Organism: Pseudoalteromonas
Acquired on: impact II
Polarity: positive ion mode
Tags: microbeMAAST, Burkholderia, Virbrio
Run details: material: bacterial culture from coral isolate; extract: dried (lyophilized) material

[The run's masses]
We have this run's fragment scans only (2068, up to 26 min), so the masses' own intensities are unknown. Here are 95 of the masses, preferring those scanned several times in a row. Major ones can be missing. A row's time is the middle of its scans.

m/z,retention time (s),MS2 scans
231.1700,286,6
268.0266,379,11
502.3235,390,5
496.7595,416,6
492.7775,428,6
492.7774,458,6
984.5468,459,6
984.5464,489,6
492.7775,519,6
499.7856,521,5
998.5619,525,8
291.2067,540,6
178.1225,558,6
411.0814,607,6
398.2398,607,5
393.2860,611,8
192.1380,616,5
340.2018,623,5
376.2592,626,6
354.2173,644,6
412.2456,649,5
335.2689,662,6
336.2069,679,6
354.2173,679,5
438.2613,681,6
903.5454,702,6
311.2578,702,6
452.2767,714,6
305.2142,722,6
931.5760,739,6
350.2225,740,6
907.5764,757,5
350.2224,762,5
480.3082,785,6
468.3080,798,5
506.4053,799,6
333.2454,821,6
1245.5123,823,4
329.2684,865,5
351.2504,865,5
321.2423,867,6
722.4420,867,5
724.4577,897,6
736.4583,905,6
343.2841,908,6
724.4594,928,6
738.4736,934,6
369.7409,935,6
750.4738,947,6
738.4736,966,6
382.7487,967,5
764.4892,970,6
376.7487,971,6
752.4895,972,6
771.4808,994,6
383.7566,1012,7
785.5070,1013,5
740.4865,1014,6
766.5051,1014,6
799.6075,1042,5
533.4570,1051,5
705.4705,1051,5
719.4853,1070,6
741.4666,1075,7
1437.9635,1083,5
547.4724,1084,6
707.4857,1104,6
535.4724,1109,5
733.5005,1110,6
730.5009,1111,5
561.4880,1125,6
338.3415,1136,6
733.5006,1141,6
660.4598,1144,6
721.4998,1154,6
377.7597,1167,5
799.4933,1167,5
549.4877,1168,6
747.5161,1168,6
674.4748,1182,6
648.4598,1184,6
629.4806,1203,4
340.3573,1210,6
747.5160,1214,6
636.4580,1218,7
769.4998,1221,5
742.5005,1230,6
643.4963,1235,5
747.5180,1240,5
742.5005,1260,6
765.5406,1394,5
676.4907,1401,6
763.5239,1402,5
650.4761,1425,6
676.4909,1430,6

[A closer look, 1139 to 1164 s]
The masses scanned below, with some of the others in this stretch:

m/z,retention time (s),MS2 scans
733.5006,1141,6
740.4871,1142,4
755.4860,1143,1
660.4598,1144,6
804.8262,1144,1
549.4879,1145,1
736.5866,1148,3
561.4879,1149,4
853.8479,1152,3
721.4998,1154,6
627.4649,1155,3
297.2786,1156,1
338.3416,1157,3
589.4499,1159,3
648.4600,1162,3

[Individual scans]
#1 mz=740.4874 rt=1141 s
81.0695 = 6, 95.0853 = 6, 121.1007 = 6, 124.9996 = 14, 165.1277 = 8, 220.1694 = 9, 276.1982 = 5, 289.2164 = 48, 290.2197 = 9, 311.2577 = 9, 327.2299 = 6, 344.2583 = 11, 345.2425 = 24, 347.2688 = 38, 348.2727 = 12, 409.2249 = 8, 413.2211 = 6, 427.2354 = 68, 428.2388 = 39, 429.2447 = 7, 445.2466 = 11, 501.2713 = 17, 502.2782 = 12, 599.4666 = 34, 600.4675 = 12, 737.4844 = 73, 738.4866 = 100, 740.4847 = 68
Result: By mass alone: 165.1277 C11H17O+, 121.1007 C9H13+, 95.0853 C7H11+, 81.0695 C6H9+. No confident formula. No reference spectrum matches.

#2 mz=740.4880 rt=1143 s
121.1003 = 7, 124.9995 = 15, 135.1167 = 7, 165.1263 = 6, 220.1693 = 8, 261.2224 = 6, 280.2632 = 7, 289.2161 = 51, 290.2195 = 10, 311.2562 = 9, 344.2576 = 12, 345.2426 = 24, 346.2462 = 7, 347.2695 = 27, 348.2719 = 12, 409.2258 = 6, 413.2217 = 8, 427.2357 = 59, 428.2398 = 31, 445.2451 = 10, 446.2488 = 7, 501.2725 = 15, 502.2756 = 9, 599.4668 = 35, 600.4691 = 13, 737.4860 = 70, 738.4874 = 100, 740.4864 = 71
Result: By mass alone: 135.1167 C10H15+. No confident formula. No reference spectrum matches.

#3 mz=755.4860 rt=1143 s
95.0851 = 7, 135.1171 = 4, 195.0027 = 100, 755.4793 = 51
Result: Likely formula C39H73O10P ([M+Na]+, ion C39H73NaO10P+). Estimated probability 0.87. Class: Glycerophospholipids.
Fragment ions:
  95.0851 C7H11+
  135.1171 C10H15+
  195.0027 C3H9NaO6P+
  755.4793 C39H73NaO10P+ precursor

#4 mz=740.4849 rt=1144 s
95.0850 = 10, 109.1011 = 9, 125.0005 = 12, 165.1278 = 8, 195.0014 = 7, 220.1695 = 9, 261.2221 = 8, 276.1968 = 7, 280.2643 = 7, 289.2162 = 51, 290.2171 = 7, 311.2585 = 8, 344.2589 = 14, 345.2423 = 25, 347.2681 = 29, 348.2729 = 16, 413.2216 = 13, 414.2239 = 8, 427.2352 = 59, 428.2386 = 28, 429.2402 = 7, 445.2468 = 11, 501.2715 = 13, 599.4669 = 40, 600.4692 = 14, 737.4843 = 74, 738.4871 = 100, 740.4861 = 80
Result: Neutral losses: C2H8NO4P to 599.4669. By mass alone: 165.1278 C11H17O+, 109.1011 C8H13+, 95.0850 C7H11+. No confident formula. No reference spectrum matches.

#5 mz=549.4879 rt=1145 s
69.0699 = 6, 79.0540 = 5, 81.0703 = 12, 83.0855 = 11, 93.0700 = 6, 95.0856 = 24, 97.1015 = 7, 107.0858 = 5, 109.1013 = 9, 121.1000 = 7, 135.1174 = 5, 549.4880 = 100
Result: Likely formula C35H66O5 ([M+H-H2O]+, ion C35H65O4+). Estimated probability 0.90. Class: Glycerolipids.
Fragment ions:
  69.0699 C5H9+
  79.0540 C6H7+
  81.0703 C6H9+
  83.0855 C6H11+
  93.0700 C7H9+
  95.0856 C7H11+
  97.1015 C7H13+
  107.0858 C8H11+
  109.1013 C8H13+
  135.1174 C10H15+
  549.4880 C35H65O4+ precursor

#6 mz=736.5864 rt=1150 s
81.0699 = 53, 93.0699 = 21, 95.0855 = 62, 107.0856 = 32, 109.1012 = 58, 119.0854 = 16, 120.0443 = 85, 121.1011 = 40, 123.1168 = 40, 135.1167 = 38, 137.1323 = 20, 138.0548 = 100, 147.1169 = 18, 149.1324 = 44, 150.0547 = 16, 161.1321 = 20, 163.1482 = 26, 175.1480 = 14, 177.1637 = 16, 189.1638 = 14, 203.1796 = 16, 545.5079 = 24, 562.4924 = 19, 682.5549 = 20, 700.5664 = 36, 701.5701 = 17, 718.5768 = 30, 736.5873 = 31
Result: Precursor ion composition C47H78NO5+; no structure assigned.
Fragment ions:
  81.0699 C6H9+
  93.0699 C7H9+
  95.0855 C7H11+
  107.0856 C8H11+
  109.1012 C8H13+
  119.0854 C9H11+
  120.0443 C7H6NO+
  121.1011 C9H13+
  123.1168 C9H15+
  135.1167 C10H15+
  137.1323 C10H17+
  138.0548 C7H8NO2+
  147.1169 C11H15+
  149.1324 C11H17+
  150.0547 C8H8NO2+
  161.1321 C12H17+
  163.1482 C12H19+
  175.1480 C13H19+
  177.1637 C13H21+
  189.1638 C14H21+
  203.1796 C15H23+
  545.5079 C40H65+
  682.5549 C47H72NO2+ (3 H2O lost)
  700.5664 C47H74NO3+ (2 H2O lost)
  718.5768 C47H76NO4+ (H2O lost)
  736.5873 C47H78NO5+ precursor

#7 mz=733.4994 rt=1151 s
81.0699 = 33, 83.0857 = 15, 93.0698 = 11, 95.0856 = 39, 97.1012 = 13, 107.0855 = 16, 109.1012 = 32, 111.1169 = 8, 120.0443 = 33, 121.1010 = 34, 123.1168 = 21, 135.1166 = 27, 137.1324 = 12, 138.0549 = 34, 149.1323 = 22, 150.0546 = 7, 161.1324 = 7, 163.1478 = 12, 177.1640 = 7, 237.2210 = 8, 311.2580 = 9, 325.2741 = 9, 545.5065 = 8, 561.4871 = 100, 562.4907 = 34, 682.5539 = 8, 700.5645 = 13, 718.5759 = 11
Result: Likely formula C39H73O10P ([M+H]+, ion C39H74O10P+). Estimated probability 0.95. Class: Glycerophospholipids.
Fragment ions:
  81.0699 C6H9+
  83.0857 C6H11+
  93.0698 C7H9+
  95.0856 C7H11+
  97.1012 C7H13+
  107.0855 C8H11+
  109.1012 C8H13+
  111.1169 C8H15+
  121.1010 C9H13+
  123.1168 C9H15+
  135.1166 C10H15+
  137.1324 C10H17+
  149.1323 C11H17+
  161.1324 C12H17+
  163.1478 C12H19+
  177.1640 C13H21+
  237.2210 C16H29O+
  311.2580 C19H35O3+
  325.2741 C20H37O3+
  545.5065 C33H70O3P+
  561.4871 C36H65O4+

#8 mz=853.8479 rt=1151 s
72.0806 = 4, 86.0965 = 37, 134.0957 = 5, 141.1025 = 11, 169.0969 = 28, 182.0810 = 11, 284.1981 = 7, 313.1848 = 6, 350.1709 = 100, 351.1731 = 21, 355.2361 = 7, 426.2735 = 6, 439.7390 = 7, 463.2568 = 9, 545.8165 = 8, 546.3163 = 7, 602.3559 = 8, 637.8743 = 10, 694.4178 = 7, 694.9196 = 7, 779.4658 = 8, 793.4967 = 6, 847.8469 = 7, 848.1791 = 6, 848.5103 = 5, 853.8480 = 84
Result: By mass alone: 169.0969 C8H13N2O2+, 141.1025 C7H13N2O+, 86.0965 C5H12N+. No confident formula. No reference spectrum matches.

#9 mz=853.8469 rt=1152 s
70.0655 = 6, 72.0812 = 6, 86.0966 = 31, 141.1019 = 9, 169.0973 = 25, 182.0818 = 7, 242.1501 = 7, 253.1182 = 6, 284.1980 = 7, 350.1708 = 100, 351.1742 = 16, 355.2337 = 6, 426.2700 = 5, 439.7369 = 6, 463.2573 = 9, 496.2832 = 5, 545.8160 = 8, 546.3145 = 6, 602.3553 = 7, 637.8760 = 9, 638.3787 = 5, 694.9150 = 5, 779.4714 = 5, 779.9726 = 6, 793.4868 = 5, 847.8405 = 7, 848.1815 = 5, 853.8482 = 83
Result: By mass alone: 169.0973 C8H13N2O2+, 141.1019 C7H13N2O+, 86.0966 C5H12N+, 72.0812 C4H10N+, 70.0655 C4H8N+. No confident formula. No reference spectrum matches.

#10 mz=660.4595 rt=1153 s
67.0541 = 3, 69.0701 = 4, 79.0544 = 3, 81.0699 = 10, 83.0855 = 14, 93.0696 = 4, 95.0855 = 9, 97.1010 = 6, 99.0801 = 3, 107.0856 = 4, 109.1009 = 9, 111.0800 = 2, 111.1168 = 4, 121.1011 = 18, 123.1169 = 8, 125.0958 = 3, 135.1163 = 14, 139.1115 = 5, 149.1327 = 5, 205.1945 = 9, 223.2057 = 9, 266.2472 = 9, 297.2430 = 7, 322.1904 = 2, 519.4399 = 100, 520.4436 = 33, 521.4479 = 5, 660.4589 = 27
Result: Fragments are those of a phosphatidylethanolamine. Mass fits PE 30:2, C35H66NO8P, as [M+H]+.
Fragment ions:
  81.0699 C6H9+
  83.0855 C6H11+
  93.0696 C7H9+
  95.0855 C7H11+
  97.1010 C7H13+
  107.0856 C8H11+
  109.1009 C8H13+
  121.1011 C9H13+
  123.1169 C9H15+
  135.1163 C10H15+
  139.1115 C9H15O+
  149.1327 C11H17+
  205.1945 C15H25+
  223.2057 C15H27O+
  266.2472 C17H32NO+
  297.2430 C18H33O3+
  519.4399 C33H59O4+
  660.4589 C35H67NO8P+ precursor

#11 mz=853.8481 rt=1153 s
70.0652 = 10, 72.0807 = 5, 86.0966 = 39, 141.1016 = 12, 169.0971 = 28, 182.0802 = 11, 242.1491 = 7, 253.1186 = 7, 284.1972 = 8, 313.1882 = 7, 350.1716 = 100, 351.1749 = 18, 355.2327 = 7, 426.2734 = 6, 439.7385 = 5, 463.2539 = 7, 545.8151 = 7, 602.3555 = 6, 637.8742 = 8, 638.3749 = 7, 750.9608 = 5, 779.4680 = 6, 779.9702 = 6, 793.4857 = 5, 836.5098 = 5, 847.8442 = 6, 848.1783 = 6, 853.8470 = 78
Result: By mass alone: 169.0971 C8H13N2O2+, 86.0966 C5H12N+, 70.0652 C4H8N+. No confident formula. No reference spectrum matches.

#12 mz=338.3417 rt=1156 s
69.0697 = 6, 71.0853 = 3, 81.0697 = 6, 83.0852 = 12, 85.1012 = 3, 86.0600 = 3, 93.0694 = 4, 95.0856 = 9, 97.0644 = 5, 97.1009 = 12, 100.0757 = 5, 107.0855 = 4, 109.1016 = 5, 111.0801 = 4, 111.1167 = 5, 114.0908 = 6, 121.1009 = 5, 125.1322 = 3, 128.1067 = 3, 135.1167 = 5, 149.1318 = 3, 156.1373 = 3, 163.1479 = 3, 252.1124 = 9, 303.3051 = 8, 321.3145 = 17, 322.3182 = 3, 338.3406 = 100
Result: Likely formula C22H43NO ([M+H]+, ion C22H44NO+). Estimated probability 0.96. Class: Fatty Acyls.
Fragment ions:
  69.0697 C5H9+
  71.0853 C5H11+
  81.0697 C6H9+
  83.0852 C6H11+
  85.1012 C6H13+
  86.0600 C4H8NO+
  93.0694 C7H9+
  95.0856 C7H11+
  97.0644 C6H9O+
  97.1009 C7H13+
  100.0757 C5H10NO+
  107.0855 C8H11+
  109.1016 C8H13+
  111.0801 C7H11O+
  111.1167 C8H15+
  114.0908 C6H12NO+
  121.1009 C9H13+
  125.1322 C9H17+
  128.1067 C7H14NO+
  135.1167 C10H15+
  149.1318 C11H17+
  156.1373 C9H18NO+
  163.1479 C12H19+
  303.3051 C22H39+ (H2O + NH3 lost)
  321.3145 C22H41O+ (NH3 lost)
  338.3406 C22H44NO+ precursor

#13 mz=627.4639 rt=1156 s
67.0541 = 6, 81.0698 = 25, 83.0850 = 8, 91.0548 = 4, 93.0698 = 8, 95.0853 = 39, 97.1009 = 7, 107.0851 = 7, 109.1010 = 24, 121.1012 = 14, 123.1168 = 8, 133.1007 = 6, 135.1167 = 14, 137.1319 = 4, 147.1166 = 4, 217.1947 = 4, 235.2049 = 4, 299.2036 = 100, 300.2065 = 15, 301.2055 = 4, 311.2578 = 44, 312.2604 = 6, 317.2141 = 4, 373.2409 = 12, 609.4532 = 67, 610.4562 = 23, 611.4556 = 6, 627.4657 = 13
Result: Likely formula C36H66O6S ([M+H]+, ion C36H67O6S+). Estimated probability 0.90. Class: Glycerolipids.
Fragment ions:
  67.0541 C5H7+
  81.0698 C6H9+
  83.0850 C6H11+
  93.0698 C7H9+
  95.0853 C7H11+
  97.1009 C7H13+
  107.0851 C8H11+
  109.1010 C8H13+
  121.1012 C9H13+
  123.1168 C9H15+
  133.1007 C10H13+
  135.1167 C10H15+
  147.1166 C11H15+
  217.1947 C16H25+
  235.2049 C16H27O+
  299.2036 C17H31O2S+
  311.2578 C19H35O3+
  373.2409 C20H37O4S+
  609.4532 C36H65O5S+ (H2O lost)
  627.4657 C36H67O6S+ precursor

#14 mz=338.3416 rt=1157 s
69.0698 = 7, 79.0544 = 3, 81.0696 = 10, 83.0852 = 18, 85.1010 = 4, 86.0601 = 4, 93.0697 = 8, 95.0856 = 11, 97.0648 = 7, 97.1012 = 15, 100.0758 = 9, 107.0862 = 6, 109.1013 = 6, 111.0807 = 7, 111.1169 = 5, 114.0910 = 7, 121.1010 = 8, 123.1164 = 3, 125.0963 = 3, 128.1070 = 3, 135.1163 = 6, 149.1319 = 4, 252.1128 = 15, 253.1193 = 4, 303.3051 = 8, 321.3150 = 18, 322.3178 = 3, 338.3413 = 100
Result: Likely formula C22H43NO ([M+H]+, ion C22H44NO+). Estimated probability 0.94. Class: Fatty Acyls.
Fragment ions:
  69.0698 C5H9+
  79.0544 C6H7+
  81.0696 C6H9+
  83.0852 C6H11+
  85.1010 C6H13+
  86.0601 C4H8NO+
  93.0697 C7H9+
  95.0856 C7H11+
  97.0648 C6H9O+
  97.1012 C7H13+
  100.0758 C5H10NO+
  107.0862 C8H11+
  109.1013 C8H13+
  111.0807 C7H11O+
  111.1169 C8H15+
  114.0910 C6H12NO+
  121.1010 C9H13+
  123.1164 C9H15+
  125.0963 C8H13O+
  128.1070 C7H14NO+
  135.1163 C10H15+
  149.1319 C11H17+
  303.3051 C22H39+ (H2O + NH3 lost)
  321.3150 C22H41O+ (NH3 lost)
  338.3413 C22H44NO+ precursor

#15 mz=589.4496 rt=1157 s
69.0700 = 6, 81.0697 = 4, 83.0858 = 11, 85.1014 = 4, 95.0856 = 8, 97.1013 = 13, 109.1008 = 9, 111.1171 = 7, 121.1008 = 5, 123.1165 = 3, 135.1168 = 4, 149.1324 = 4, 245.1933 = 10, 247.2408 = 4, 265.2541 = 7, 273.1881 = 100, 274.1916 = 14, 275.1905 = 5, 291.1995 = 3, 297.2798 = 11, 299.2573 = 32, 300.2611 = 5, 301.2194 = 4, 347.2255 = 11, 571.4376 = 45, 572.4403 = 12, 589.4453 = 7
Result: By mass alone: 121.1008 C9H13+, 111.1171 C8H15+, 109.1008 C8H13+, 97.1013 C7H13+, 95.0856 C7H11+, 83.0858 C6H11+, 69.0700 C5H9+. Candidate ion formulas, none certain: C33H65O6S+, score 0.21. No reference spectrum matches.

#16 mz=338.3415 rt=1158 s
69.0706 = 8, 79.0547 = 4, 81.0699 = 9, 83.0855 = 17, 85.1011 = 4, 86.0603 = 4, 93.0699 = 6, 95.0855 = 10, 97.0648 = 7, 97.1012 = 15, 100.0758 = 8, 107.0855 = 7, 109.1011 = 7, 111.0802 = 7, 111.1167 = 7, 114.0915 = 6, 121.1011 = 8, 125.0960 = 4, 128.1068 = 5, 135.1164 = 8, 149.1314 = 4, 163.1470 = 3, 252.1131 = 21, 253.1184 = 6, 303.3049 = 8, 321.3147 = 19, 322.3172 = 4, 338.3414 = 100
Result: The ion is C22H44NO+. Estimated probability 1.00. Class: Fatty Acyls.
Fragment ions:
  69.0706 C5H9+
  79.0547 C6H7+
  81.0699 C6H9+
  83.0855 C6H11+
  85.1011 C6H13+
  86.0603 C4H8NO+
  93.0699 C7H9+
  95.0855 C7H11+
  97.0648 C6H9O+
  97.1012 C7H13+
  100.0758 C5H10NO+
  107.0855 C8H11+
  109.1011 C8H13+
  111.0802 C7H11O+
  111.1167 C8H15+
  114.0915 C6H12NO+
  121.1011 C9H13+
  125.0960 C8H13O+
  128.1068 C7H14NO+
  135.1164 C10H15+
  149.1314 C11H17+
  163.1470 C12H19+
  303.3049 C22H39+ (H2O + NH3 lost)
  321.3147 C22H41O+ (NH3 lost)
  338.3414 C22H44NO+ precursor

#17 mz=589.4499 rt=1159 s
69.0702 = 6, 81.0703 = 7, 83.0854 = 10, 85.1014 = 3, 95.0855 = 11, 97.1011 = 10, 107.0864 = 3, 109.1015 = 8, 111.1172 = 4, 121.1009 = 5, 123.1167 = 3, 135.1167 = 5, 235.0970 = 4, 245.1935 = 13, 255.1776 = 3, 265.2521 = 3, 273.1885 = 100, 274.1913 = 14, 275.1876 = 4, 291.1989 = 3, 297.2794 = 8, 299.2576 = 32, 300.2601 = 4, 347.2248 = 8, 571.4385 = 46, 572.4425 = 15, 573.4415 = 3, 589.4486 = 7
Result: Neutral losses: H2O to 571.4385. By mass alone: 121.1009 C9H13+, 109.1015 C8H13+, 97.1011 C7H13+, 95.0855 C7H11+, 83.0854 C6H11+, 81.0703 C6H9+, 69.0702 C5H9+. Candidate ion formulas, none certain: C33H65O6S+, score 0.16. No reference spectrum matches.

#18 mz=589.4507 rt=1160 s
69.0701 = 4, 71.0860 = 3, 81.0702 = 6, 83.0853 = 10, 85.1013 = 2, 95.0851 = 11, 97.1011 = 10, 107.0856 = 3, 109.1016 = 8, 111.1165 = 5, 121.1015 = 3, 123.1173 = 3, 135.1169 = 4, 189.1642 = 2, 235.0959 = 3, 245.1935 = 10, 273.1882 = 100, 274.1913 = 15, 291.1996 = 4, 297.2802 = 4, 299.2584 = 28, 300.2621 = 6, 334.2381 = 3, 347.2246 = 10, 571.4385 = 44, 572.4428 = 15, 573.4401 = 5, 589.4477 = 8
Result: By mass alone: 109.1016 C8H13+, 97.1011 C7H13+, 95.0851 C7H11+, 83.0853 C6H11+, 81.0702 C6H9+. No confident formula. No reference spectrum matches.

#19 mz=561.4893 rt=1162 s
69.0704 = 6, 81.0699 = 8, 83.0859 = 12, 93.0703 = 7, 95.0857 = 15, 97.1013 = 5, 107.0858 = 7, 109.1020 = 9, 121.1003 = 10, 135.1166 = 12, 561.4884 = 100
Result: Best ion formula, uncertain: C36H65O4+.
Fragment ions:
  69.0704 C5H9+
  81.0699 C6H9+
  83.0859 C6H11+
  93.0703 C7H9+
  95.0857 C7H11+
  97.1013 C7H13+
  107.0858 C8H11+
  109.1020 C8H13+
  121.1003 C9H13+
  135.1166 C10H15+
  561.4884 C36H65O4+ precursor

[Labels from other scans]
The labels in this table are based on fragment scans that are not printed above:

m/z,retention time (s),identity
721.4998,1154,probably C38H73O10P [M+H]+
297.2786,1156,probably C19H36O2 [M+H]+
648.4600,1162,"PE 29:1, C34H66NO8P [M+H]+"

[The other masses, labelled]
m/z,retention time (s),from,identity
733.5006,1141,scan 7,probably C39H73O10P [M+H]+
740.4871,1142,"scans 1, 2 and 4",unassigned
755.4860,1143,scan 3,probably C39H73O10P [M+Na]+
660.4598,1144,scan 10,"PE 30:2, C35H66NO8P [M+H]+"
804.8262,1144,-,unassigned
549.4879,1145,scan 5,probably C35H66O5 [M+H-H2O]+
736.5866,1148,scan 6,C47H78NO5+
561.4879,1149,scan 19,tentatively C36H65O4+
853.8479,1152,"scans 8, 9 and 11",unassigned
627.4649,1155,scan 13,probably C36H66O6S [M+H]+
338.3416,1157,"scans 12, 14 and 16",probably C22H43NO [M+H]+
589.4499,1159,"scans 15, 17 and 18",unassigned